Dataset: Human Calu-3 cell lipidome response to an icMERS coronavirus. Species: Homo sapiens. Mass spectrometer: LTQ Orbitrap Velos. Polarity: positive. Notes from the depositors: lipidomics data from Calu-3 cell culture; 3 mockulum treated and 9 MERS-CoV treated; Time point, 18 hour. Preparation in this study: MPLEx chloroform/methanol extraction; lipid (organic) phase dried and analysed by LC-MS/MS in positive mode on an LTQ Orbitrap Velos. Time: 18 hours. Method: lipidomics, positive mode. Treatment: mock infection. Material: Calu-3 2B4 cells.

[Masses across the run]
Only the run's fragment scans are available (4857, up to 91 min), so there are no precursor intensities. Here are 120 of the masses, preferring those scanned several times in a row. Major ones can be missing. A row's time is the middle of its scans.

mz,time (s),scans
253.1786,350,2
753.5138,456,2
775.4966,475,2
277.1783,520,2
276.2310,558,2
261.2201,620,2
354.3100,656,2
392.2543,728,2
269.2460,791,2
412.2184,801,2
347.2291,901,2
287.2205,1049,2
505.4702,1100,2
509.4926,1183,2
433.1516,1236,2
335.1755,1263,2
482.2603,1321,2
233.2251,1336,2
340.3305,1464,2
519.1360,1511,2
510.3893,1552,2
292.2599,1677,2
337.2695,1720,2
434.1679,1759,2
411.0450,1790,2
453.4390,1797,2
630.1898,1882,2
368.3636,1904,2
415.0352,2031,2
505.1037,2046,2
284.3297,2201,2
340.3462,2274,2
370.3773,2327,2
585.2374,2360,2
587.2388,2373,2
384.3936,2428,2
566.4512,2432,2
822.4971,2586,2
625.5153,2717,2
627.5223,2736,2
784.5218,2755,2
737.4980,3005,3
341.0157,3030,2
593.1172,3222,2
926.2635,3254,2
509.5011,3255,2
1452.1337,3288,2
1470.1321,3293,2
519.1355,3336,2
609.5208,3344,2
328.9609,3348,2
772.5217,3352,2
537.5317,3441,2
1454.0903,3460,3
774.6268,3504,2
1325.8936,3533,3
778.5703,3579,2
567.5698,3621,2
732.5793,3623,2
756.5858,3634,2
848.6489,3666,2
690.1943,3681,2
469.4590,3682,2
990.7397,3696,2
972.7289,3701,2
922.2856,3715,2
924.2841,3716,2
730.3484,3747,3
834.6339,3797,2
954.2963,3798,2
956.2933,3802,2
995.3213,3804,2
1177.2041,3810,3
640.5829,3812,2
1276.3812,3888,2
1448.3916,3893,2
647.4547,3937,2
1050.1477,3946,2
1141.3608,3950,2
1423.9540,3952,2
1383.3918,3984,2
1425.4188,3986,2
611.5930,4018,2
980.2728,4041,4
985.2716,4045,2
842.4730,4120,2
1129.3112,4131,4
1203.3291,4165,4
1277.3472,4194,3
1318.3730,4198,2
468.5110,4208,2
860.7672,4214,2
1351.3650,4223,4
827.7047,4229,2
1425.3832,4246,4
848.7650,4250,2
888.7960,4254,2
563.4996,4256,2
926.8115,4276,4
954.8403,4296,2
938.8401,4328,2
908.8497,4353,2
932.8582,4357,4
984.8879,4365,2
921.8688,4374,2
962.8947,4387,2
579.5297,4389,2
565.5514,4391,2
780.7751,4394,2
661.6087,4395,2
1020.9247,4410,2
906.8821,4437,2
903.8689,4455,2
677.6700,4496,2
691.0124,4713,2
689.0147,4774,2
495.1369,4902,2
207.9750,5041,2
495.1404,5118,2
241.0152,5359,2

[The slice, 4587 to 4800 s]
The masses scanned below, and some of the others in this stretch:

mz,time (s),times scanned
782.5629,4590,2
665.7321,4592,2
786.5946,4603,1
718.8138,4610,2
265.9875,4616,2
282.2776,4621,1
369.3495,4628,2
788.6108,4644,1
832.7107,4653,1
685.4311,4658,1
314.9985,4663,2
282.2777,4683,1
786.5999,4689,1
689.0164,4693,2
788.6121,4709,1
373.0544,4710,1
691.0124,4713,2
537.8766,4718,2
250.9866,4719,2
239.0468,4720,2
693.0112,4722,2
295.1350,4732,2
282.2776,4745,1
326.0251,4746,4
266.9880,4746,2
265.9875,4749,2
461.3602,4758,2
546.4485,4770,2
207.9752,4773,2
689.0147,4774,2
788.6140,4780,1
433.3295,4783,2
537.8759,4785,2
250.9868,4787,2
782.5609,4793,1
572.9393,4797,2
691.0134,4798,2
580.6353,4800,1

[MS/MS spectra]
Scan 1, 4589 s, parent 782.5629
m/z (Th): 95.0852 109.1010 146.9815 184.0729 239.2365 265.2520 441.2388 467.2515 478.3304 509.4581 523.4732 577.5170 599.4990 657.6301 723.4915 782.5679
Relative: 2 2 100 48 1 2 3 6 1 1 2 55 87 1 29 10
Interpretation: [M+Na]+ of PC 34:1, C42H82NO8P.
Peak formulas, by exact mass: 146.9815 C2H5NaO4P+ | 467.2515 C23H41NaO6P+ | 599.4990 C37H68NaO4+ loss of C5H14NO4P | 723.4915 C39H73NaO8P+ loss of C3H9N | 782.5679 precursor

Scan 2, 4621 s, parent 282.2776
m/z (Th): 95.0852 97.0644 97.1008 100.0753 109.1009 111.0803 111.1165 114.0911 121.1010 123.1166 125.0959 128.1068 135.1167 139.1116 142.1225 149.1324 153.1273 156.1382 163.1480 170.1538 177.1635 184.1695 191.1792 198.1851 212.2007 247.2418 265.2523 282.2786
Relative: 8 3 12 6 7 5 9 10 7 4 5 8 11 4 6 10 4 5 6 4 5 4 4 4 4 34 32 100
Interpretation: C18H35NO, seen as [M+H]+: FA 18:1 amide.
Peak formulas, by exact mass: 95.0852 C7H11+ loss of C11H25NO | 97.0644 C6H9O+ loss of C12H27N | 97.1008 C7H13+ loss of C11H23NO | 100.0753 C5H10NO+ loss of C13H26 | 109.1009 C8H13+ loss of C10H23NO | 111.0803 C7H11O+ loss of C11H25N | 111.1165 C8H15+ loss of C10H21NO | 114.0911 C6H12NO+ loss of C12H24 | 121.1010 C9H13+ | 123.1166 C9H15+ loss of C9H21NO | 125.0959 C8H13O+ loss of C10H23N | 128.1068 C7H14NO+ loss of C11H22 | 135.1167 C10H15+ | 139.1116 C9H15O+ loss of C9H21N | 142.1225 C8H16NO+ loss of C10H20 | 149.1324 C11H17+ | 153.1273 C10H17O+ loss of C8H19N | 156.1382 C9H18NO+ loss of C9H18 | 170.1538 C10H20NO+ loss of C8H16 | 184.1695 C11H22NO+ loss of C7H14 | 198.1851 C12H24NO+ loss of C6H12 | 212.2007 C13H26NO+ loss of C5H10 | 247.2418 C18H31+ loss of H2O + NH3 | 265.2523 C18H33O+ loss of NH3 | 282.2786 precursor

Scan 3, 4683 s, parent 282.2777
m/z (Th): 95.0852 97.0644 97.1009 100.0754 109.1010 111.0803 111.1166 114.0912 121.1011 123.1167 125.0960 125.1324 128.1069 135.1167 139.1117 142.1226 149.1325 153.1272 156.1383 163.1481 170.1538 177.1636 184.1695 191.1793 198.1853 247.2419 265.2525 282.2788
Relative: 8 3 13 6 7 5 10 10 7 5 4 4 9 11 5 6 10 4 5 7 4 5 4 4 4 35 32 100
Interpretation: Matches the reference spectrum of FA 18:1 amide: C18H35NO, ion [M+H]+. Belongs to fatty acid amide.
Peak formulas, by exact mass: 95.0852 C7H11+ loss of C11H25NO | 97.0644 C6H9O+ loss of C12H27N | 97.1009 C7H13+ loss of C11H23NO | 100.0754 C5H10NO+ loss of C13H26 | 109.1010 C8H13+ loss of C10H23NO | 111.0803 C7H11O+ loss of C11H25N | 111.1166 C8H15+ loss of C10H21NO | 114.0912 C6H12NO+ loss of C12H24 | 121.1011 C9H13+ | 123.1167 C9H15+ loss of C9H21NO | 125.0960 C8H13O+ loss of C10H23N | 125.1324 C9H17+ loss of C9H19NO | 128.1069 C7H14NO+ loss of C11H22 | 135.1167 C10H15+ | 139.1117 C9H15O+ loss of C9H21N | 142.1226 C8H16NO+ loss of C10H20 | 149.1325 C11H17+ | 153.1272 C10H17O+ loss of C8H19N | 156.1383 C9H18NO+ loss of C9H18 | 170.1538 C10H20NO+ loss of C8H16 | 184.1695 C11H22NO+ loss of C7H14 | 198.1853 C12H24NO+ loss of C6H12 | 247.2419 C18H31+ loss of H2O + NH3 | 265.2525 C18H33O+ loss of NH3 | 282.2788 precursor

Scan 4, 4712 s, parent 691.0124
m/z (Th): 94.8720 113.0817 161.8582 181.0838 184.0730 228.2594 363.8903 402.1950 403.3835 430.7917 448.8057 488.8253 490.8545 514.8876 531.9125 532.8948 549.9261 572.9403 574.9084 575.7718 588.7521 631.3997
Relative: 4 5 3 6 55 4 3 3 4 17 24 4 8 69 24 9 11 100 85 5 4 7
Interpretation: Reads as inorganic or metal-containing ion.

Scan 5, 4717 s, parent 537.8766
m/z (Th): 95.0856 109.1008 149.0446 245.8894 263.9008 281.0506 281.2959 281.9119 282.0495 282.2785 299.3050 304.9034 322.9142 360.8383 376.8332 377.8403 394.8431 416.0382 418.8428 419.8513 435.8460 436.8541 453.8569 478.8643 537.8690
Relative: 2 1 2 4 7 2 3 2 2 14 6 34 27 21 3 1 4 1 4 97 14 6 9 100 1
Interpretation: Reads as inorganic or metal-containing ion.

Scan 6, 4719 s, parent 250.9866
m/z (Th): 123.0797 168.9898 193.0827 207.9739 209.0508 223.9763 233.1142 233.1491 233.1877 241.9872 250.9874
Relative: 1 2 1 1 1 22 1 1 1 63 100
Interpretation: Reads as inorganic or metal-containing ion.

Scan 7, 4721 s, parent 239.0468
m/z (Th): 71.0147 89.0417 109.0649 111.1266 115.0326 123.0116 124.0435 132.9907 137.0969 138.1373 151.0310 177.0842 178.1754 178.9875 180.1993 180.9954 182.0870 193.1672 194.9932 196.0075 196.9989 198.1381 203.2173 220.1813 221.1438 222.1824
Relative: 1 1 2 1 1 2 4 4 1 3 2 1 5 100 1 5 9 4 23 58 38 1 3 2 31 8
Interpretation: Reads as inorganic or metal-containing ion. This scan alone may not settle the call.

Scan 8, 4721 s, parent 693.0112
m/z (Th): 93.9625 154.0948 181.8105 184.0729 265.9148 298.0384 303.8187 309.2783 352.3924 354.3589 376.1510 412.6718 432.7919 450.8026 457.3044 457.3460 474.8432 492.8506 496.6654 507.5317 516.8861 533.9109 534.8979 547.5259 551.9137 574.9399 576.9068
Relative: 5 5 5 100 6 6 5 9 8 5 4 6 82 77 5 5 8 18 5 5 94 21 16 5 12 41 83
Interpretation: Reads as inorganic or metal-containing ion.

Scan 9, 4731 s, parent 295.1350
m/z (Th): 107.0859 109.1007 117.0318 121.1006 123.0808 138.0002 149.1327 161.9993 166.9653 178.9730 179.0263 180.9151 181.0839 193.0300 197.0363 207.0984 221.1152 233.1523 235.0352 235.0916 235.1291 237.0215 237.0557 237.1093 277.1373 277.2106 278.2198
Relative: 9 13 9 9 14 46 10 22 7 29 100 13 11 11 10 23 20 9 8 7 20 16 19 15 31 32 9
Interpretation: By mass alone: 149.1327 C11H17+, 123.0808 C8H11O+, 121.1006 C9H13+, 109.1007 C8H13+, 107.0859 C8H11+.

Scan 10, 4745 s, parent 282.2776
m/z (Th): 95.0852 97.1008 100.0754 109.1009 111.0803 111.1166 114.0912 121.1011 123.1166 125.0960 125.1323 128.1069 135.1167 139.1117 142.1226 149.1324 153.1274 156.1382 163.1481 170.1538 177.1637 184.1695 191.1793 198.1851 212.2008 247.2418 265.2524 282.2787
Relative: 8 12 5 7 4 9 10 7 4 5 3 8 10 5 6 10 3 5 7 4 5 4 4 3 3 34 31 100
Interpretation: [M+H]+ of FA 18:1 amide, C18H35NO; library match, given at the level the spectrum supports. Compound class: fatty acid amide.
Peak formulas, by exact mass: 95.0852 C7H11+ loss of C11H25NO | 97.1008 C7H13+ loss of C11H23NO | 100.0754 C5H10NO+ loss of C13H26 | 109.1009 C8H13+ loss of C10H23NO | 111.0803 C7H11O+ loss of C11H25N | 111.1166 C8H15+ loss of C10H21NO | 114.0912 C6H12NO+ loss of C12H24 | 121.1011 C9H13+ | 123.1166 C9H15+ loss of C9H21NO | 125.0960 C8H13O+ loss of C10H23N | 125.1323 C9H17+ loss of C9H19NO | 128.1069 C7H14NO+ loss of C11H22 | 135.1167 C10H15+ | 139.1117 C9H15O+ loss of C9H21N | 142.1226 C8H16NO+ loss of C10H20 | 149.1324 C11H17+ | 153.1274 C10H17O+ loss of C8H19N | 156.1382 C9H18NO+ loss of C9H18 | 170.1538 C10H20NO+ loss of C8H16 | 184.1695 C11H22NO+ loss of C7H14 | 198.1851 C12H24NO+ loss of C6H12 | 212.2008 C13H26NO+ loss of C5H10 | 247.2418 C18H31+ loss of H2O + NH3 | 265.2524 C18H33O+ loss of NH3 | 282.2787 precursor

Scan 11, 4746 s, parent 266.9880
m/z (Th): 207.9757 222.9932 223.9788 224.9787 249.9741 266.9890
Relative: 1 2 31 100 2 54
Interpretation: Reads as inorganic or metal-containing ion.

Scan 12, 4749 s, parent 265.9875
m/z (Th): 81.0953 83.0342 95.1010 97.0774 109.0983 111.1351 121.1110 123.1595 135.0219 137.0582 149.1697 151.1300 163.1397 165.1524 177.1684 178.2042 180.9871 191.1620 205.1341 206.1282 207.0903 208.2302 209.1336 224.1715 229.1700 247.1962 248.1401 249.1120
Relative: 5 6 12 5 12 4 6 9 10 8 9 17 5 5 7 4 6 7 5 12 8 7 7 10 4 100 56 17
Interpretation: Reads as inorganic or metal-containing ion. This scan alone may not settle the call.

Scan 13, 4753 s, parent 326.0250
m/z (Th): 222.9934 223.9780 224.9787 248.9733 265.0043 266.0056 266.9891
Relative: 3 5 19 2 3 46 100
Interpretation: Formula candidates: C14H7F3NO5+ 0.29. Neutral losses: C2H4O2 to 266.0056.

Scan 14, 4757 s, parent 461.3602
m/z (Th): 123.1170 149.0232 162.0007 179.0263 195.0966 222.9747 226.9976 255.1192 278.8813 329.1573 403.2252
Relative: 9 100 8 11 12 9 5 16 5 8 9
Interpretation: Formula candidates: C29H49O4+ 0.20. By mass alone: 123.1170 C9H15+.

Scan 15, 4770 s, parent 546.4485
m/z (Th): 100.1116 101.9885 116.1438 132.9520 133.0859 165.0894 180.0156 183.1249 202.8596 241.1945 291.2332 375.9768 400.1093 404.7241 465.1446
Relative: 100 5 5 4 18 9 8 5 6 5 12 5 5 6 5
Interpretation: Formula candidates: C34H60NO4+ 0.64. Under C34H60NO4+: assigned product ions: 241.1945 C18H25+, 116.1438 C7H18N+, 100.1116 C6H14N+.

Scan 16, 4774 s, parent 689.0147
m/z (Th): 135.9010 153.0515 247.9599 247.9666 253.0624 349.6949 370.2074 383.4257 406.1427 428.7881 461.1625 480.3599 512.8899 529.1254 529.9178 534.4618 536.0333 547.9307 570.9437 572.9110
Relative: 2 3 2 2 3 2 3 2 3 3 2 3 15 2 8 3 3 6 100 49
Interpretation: Reads as inorganic or metal-containing ion.

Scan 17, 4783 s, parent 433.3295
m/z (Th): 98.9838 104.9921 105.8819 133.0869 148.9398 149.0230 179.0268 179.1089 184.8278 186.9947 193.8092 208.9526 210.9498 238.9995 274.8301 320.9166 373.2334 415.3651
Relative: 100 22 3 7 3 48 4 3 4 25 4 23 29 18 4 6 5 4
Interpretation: Ion formula probably C27H45O4+. This scan alone may not settle the call.

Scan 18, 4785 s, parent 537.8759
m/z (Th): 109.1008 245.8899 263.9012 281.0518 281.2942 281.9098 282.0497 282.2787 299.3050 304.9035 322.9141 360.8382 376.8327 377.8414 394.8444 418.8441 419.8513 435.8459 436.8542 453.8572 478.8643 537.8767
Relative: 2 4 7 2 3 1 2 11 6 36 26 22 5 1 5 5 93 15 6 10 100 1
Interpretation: Reads as inorganic or metal-containing ion.

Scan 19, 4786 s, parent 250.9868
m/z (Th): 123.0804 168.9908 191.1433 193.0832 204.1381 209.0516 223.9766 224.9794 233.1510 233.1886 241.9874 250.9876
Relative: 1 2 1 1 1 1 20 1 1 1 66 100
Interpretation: Reads as inorganic or metal-containing ion.

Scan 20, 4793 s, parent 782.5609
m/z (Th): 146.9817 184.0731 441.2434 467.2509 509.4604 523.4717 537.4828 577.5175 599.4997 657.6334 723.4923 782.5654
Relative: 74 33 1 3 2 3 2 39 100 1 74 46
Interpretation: [M+Na]+ of PC 34:1, C42H82NO8P.
Peak formulas, by exact mass: 146.9817 C2H5NaO4P+ | 599.4997 C37H68NaO4+ loss of C5H14NO4P | 723.4923 C39H73NaO8P+ loss of C3H9N | 782.5654 precursor

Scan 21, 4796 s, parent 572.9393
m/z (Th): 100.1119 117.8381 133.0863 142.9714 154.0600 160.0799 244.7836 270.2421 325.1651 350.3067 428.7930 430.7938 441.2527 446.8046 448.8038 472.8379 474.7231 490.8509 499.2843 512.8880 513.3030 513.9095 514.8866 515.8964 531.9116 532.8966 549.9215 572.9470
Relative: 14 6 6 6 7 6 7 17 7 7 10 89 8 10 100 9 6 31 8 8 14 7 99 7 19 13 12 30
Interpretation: Reads as inorganic or metal-containing ion.

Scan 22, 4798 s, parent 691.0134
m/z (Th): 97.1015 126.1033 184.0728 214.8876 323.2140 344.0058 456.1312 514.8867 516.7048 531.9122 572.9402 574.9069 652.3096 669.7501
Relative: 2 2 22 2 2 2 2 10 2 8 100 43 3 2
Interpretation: Reads as inorganic or metal-containing ion.

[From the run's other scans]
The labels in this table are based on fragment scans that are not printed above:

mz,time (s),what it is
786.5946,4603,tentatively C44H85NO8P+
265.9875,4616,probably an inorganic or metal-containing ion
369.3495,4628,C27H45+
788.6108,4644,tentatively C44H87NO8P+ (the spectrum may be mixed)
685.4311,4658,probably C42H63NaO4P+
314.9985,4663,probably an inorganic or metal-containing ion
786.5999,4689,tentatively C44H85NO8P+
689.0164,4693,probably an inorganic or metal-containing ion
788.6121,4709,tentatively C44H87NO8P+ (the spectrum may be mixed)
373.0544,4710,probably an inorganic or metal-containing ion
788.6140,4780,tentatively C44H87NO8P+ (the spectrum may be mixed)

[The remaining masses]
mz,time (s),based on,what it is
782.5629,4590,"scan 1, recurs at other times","PC 34:1, C42H82NO8P [M+Na]+ (perhaps background, or a peak's tail)"
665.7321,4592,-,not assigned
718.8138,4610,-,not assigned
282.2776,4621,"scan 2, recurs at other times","putatively FA 18:1 amide, C18H35NO [M+H]+, usually a lab contaminant (perhaps background, or a peak's tail)"
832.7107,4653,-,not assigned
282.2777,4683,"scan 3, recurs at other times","putatively FA 18:1 amide, C18H35NO [M+H]+, usually a lab contaminant (perhaps background, or a peak's tail)"
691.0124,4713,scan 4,probably an inorganic or metal-containing ion
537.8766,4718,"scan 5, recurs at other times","probably an inorganic or metal-containing ion (perhaps background, or a peak's tail)"
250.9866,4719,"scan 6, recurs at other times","probably an inorganic or metal-containing ion (perhaps background, or a peak's tail)"
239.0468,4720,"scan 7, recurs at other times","probably an inorganic or metal-containing ion (perhaps background, or a peak's tail)"
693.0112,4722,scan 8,probably an inorganic or metal-containing ion
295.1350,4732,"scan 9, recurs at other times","not assigned (perhaps background, or a peak's tail)"
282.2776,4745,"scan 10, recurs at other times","putatively FA 18:1 amide, C18H35NO [M+H]+, usually a lab contaminant (perhaps background, or a peak's tail)"
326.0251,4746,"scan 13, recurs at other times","not assigned (perhaps background, or a peak's tail)"
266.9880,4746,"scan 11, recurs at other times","probably an inorganic or metal-containing ion (perhaps background, or a peak's tail)"
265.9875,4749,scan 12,probably an inorganic or metal-containing ion
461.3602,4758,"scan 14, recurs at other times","not assigned (perhaps background, or a peak's tail)"
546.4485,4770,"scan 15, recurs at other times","not assigned (perhaps background, or a peak's tail)"
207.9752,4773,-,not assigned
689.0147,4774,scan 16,probably an inorganic or metal-containing ion
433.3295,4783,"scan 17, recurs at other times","tentatively C27H45O4+ (perhaps background, or a peak's tail)"
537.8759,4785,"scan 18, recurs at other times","probably an inorganic or metal-containing ion (perhaps background, or a peak's tail)"
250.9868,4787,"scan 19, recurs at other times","probably an inorganic or metal-containing ion (perhaps background, or a peak's tail)"
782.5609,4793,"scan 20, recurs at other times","PC 34:1, C42H82NO8P [M+Na]+ (perhaps background, or a peak's tail)"
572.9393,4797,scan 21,probably an inorganic or metal-containing ion
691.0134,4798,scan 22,probably an inorganic or metal-containing ion
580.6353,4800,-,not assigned